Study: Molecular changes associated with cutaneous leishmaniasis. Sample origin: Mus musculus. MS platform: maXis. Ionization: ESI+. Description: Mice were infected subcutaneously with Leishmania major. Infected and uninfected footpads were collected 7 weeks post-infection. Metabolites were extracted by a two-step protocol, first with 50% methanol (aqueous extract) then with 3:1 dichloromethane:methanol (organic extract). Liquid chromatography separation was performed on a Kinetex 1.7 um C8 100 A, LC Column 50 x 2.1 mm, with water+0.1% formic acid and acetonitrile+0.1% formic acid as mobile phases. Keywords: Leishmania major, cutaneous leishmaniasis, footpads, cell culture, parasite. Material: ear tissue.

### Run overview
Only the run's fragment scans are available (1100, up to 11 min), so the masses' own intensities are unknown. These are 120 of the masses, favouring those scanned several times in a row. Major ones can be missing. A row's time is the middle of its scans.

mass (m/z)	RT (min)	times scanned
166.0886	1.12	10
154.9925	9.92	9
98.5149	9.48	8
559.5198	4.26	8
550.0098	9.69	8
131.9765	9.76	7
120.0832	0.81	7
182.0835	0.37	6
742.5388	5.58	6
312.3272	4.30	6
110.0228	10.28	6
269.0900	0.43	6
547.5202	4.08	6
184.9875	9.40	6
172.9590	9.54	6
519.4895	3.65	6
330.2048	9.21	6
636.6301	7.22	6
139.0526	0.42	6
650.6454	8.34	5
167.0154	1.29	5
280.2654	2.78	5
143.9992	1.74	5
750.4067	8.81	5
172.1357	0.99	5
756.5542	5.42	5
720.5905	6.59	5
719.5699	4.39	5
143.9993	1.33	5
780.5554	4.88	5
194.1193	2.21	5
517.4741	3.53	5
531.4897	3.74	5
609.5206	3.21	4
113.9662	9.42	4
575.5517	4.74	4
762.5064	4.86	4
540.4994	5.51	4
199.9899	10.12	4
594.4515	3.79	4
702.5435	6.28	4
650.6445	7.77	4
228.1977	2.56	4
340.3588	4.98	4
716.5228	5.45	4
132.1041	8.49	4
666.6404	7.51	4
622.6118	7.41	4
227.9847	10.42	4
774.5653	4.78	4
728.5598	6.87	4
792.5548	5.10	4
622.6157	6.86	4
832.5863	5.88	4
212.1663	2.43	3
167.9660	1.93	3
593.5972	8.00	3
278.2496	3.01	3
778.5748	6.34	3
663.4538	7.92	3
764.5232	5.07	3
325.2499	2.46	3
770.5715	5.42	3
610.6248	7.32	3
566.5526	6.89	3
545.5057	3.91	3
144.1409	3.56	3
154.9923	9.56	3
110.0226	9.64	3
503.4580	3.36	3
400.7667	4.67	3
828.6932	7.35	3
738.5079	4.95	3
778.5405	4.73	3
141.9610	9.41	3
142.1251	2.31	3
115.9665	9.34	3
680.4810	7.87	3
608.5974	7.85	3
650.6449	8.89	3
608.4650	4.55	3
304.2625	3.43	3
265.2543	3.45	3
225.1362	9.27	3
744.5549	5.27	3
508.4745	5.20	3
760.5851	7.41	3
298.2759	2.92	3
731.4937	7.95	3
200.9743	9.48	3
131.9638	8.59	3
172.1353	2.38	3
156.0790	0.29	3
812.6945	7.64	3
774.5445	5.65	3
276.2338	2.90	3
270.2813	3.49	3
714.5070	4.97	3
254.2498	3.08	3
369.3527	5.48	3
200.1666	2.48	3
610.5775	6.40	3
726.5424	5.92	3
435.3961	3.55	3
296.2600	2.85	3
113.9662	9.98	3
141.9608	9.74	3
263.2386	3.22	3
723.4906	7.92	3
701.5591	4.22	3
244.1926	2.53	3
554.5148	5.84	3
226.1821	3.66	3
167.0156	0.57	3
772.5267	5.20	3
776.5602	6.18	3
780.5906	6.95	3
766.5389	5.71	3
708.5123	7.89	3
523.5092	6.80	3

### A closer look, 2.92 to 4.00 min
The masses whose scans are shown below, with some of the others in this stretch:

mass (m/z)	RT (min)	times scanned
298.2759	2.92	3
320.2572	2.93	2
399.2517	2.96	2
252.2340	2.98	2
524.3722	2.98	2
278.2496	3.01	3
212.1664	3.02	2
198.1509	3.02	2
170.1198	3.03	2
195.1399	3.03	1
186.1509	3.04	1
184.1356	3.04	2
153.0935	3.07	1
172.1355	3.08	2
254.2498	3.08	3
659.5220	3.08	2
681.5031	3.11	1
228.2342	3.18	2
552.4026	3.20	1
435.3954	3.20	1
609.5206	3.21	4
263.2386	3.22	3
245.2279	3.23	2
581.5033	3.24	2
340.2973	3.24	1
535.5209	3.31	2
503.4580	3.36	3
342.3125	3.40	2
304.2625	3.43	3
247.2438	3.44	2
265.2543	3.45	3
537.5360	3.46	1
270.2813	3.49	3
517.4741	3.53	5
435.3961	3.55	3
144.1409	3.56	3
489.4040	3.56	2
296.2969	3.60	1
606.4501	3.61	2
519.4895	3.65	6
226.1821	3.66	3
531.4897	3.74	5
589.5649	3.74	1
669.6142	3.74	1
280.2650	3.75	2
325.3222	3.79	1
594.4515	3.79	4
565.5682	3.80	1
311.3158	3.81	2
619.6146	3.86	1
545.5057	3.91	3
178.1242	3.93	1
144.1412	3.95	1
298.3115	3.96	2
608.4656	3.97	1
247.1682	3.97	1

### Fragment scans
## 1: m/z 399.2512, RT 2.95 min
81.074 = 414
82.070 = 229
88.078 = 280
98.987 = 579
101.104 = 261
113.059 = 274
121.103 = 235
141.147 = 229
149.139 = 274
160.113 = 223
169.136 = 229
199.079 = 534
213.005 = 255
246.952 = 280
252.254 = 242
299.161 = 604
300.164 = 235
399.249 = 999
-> [M+H]+ of C18H39O7P; a weak lead is Tri(butoxyethyl)phosphate, CCCCOCCOP(=O)(OCCOCCCC)OCCOCCCC or something close to it.

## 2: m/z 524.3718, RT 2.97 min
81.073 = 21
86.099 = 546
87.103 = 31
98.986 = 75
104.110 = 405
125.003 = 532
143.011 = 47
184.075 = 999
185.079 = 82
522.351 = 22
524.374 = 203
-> LPC 18:0, C26H54NO7P, [M+H]+ (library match). The spectrum does not separate it from LPC 18:0 or its isomer PC O-18:0. Compound class: lysophosphatidylcholine.
Fragment ions: 143.011: C2H8O5P+; 524.374: C26H55NO7P+ precursor

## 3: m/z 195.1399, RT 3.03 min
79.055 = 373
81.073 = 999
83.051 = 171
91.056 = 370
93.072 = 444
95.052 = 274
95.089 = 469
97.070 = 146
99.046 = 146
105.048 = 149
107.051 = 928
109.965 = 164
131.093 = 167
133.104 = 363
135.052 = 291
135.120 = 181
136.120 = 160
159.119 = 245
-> Precursor loses 2 H2O to 159.119. Small ions: 79.055 C6H7+. Formula: undetermined. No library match.

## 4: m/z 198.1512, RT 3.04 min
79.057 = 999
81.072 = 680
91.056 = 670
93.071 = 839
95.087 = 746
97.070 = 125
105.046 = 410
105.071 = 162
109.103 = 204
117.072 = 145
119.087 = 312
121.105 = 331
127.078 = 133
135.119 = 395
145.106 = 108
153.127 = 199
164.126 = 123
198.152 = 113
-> Formula: undetermined. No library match.

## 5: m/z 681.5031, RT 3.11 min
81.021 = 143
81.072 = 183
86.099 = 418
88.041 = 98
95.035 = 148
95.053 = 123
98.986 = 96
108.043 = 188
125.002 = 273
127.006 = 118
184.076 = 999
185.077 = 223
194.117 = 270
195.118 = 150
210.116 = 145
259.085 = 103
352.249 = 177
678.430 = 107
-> Small ions: 88.041 C3H6NO2+. Formula: undetermined. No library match.

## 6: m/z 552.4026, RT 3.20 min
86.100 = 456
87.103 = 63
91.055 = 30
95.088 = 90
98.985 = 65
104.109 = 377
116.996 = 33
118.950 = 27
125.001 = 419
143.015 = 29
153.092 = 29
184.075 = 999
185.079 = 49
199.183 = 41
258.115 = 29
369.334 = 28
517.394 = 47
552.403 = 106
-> Likely formula C28H58NO7P ([M+H]+, ion C28H59NO7P+). Confidence 0.92. Likely class: Glycerophospholipids.
Fragment ions: 98.985: H4O4P+; 125.001: C2H6O4P+; 552.403: C28H59NO7P+ precursor

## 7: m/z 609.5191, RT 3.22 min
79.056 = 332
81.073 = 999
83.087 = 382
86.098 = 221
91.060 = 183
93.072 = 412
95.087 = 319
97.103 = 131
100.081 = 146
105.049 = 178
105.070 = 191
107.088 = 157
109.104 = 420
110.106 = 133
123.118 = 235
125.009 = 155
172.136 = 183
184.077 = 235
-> Small ions: 123.118 C9H15+, 105.070 C8H9+, 95.087 C7H11+. Formula: undetermined. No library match.

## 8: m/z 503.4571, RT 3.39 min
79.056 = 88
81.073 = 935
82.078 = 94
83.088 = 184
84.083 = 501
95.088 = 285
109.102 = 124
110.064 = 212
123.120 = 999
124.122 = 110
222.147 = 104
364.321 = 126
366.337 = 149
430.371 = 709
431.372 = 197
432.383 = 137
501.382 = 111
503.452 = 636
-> Small ions: 109.102 C8H13+. Formula: undetermined. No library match.

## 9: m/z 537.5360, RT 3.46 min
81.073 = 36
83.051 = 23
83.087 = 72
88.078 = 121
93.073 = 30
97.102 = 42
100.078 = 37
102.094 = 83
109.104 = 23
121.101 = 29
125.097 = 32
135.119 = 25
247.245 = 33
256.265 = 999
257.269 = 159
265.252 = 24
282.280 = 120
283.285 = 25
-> Tentative formulas, best first: C34H69N2O2+ 0.35. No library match.

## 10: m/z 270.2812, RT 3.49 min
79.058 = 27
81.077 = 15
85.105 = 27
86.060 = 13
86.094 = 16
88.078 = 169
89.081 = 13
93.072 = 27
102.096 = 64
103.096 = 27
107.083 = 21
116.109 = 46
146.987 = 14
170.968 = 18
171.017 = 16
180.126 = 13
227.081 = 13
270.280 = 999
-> Formula: undetermined. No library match.

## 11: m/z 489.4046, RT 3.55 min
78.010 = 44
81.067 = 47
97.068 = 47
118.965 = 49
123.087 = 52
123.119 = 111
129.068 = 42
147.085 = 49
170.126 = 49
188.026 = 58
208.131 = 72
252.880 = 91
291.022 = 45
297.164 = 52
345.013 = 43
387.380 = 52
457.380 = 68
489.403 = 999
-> Precursor loses CH4O to 457.380. Formula: undetermined. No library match.

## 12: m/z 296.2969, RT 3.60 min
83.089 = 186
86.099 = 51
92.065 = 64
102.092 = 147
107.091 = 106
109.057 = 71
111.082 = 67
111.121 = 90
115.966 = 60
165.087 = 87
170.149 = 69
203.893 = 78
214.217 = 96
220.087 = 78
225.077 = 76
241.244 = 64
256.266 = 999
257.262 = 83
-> Best ion formula, uncertain: C19H38NO+. This scan alone may not settle the call. Confidence 0.73.
Fragment ions: 102.092: C5H12NO+; 214.217: C13H28NO+; 256.266: C16H34NO+

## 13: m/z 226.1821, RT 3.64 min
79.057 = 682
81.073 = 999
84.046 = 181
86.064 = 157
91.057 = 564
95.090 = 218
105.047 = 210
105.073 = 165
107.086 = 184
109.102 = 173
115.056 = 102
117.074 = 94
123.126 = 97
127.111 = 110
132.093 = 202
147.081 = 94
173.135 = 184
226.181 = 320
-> The ion is C13H24NO2+. This scan alone may not settle the call. Much of the strong signal is not assigned to this ion.

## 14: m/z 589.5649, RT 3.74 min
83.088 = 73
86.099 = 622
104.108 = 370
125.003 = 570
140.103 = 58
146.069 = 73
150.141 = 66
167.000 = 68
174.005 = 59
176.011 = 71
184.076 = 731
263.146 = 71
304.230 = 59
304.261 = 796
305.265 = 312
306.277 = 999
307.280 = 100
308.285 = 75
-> Small ions: 104.108 C5H14NO+. Formula: undetermined. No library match.

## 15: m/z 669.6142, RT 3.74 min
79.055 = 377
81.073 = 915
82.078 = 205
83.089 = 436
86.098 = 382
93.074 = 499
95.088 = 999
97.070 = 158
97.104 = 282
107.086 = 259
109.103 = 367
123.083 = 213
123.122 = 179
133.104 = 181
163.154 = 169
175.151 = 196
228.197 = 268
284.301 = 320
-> Small ions: 107.086 C8H11+, 79.055 C6H7+. Formula: undetermined. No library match.

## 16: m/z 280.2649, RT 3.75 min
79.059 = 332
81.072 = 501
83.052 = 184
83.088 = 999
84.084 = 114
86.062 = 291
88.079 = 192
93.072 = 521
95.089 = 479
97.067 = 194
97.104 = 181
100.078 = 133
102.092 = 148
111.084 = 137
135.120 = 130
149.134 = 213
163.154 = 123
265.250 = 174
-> Best ion formula, uncertain: C18H34NO+. This scan alone may not settle the call. Much of the strong signal is not assigned to this ion.

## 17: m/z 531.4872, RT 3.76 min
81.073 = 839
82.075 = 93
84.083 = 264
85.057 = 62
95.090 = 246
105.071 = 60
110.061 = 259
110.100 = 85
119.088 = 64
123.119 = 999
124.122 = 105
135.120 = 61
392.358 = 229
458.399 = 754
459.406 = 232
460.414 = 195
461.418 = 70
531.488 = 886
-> Small ions: 110.061 C6H8NO+, 105.071 C8H9+. Formula: undetermined. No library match.

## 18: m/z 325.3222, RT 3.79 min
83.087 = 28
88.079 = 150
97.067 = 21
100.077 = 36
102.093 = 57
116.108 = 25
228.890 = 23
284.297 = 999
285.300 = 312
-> Best ion formula, uncertain: C20H41N2O+. The call may need more than this one scan. Confidence 0.58.
Fragment ions: 284.297: C18H38NO+

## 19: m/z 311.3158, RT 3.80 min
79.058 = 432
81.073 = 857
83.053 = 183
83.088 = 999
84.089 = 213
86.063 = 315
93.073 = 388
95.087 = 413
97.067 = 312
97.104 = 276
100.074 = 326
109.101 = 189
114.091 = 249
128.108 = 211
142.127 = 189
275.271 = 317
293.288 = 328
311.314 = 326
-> Small ions: 109.101 C8H13+. Formula: undetermined. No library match.

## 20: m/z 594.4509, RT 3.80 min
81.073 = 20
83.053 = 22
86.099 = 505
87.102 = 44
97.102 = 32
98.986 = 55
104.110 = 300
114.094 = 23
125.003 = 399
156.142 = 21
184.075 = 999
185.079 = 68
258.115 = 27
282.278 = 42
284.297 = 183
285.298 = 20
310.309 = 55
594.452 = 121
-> Likely formula C31H64NO7P ([M+H]+, ion C31H65NO7P+). Confidence 0.94. Likely class: Glycerophospholipids.
Fragment ions: 282.278: C18H36NO+; 284.297: C18H38NO+; 310.309: C20H40NO+; 594.452: C31H65NO7P+ precursor

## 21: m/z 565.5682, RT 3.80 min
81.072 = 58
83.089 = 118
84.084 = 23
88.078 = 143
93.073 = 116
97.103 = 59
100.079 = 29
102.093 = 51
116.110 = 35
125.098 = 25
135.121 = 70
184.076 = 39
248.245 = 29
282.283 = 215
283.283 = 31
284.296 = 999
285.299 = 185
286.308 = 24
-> The ion is C36H73N2O2+. This scan alone may not settle the call. Confidence 0.95.
Fragment ions: 97.103: C7H13+; 102.093: C5H12NO+; 284.296: C18H38NO+
Candidates for C36H72N2O2 [M+H]+, with the chance of each: 12% CCCCCCCCCCCCCCCCCC(=O)NC(C)NC(=O)CCCCCCCCCCCCCCC (in silico); 88% not listed

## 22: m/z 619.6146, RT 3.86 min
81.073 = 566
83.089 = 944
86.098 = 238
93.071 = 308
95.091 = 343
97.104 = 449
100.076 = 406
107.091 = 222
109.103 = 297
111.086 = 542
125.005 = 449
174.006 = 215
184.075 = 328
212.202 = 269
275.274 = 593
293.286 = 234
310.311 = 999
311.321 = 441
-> The ion at 310.311 would be the monomer if this is a proton-bound dimer. Small ions: 93.071 C7H9+, 86.098 C5H12N+. Formula: undetermined. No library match.

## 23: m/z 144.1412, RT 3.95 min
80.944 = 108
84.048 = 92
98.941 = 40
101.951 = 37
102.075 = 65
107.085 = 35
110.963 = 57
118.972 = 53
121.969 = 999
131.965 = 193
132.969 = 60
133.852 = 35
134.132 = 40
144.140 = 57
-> Likely inorganic or metal-containing ion. Confidence 0.80.

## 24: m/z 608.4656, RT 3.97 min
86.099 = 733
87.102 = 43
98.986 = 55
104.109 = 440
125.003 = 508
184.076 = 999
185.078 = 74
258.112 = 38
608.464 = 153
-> C32H66NO7P, seen as [M+H]+: LPC 24:0.
Fragment ions: 98.986: H4O4P+; 184.076: C12H10NO+; 608.464: C32H67NO7P+ precursor

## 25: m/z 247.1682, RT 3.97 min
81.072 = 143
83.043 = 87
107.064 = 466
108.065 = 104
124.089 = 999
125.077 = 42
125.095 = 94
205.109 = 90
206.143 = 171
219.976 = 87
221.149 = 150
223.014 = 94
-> Best ion formula, uncertain: C16H23O2+. This scan alone may not settle the call. Much of the strong signal is not assigned to this ion.

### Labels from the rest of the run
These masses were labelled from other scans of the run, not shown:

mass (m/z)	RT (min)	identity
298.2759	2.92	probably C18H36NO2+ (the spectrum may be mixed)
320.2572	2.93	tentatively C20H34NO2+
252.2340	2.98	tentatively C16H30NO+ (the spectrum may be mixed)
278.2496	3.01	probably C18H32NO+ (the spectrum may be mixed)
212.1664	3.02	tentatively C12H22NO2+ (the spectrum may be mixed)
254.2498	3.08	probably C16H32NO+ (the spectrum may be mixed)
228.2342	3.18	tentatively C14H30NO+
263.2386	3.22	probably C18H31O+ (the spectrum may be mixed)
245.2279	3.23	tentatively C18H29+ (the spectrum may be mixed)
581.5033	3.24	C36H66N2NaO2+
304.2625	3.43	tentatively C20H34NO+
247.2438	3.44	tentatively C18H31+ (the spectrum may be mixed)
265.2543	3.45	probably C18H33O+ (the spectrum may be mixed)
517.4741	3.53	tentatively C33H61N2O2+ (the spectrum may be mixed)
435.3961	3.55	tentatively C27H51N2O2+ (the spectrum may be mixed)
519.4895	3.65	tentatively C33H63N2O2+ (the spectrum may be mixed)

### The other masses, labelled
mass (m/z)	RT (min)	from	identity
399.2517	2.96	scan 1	tentatively Tri(butoxyethyl)phosphate or an isomer, C18H39O7P [M+H]+, usually a lab contaminant
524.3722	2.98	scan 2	putatively LPC 18:0 or an isomer, C26H54NO7P [M+H]+
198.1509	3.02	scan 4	not assigned
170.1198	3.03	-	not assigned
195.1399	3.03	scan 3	not assigned
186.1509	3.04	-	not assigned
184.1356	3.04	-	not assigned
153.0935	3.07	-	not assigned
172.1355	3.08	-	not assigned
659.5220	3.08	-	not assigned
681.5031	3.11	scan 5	not assigned
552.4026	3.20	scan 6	probably C28H58NO7P [M+H]+
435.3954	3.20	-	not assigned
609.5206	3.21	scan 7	not assigned
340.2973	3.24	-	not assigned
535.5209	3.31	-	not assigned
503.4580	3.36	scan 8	not assigned
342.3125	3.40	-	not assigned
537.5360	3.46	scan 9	not assigned
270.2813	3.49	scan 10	not assigned
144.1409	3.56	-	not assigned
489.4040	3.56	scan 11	not assigned
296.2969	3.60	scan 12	tentatively C19H38NO+
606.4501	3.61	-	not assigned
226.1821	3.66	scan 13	probably C13H24NO2+ (the spectrum may be mixed)
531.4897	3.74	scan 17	not assigned
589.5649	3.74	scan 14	not assigned
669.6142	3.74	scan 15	not assigned
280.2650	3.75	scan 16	tentatively C18H34NO+ (the spectrum may be mixed)
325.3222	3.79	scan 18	tentatively C20H41N2O+
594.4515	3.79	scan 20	probably C31H64NO7P [M+H]+
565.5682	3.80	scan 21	probably C36H73N2O2+
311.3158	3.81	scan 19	not assigned
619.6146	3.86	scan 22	not assigned
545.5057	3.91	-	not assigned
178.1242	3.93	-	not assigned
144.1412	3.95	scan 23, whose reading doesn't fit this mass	not assigned
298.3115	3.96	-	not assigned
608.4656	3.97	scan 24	putatively LPC 24:0, C32H66NO7P [M+H]+
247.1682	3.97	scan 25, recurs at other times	tentatively C16H23O2+ (the spectrum may be mixed) (perhaps background, or a peak's tail)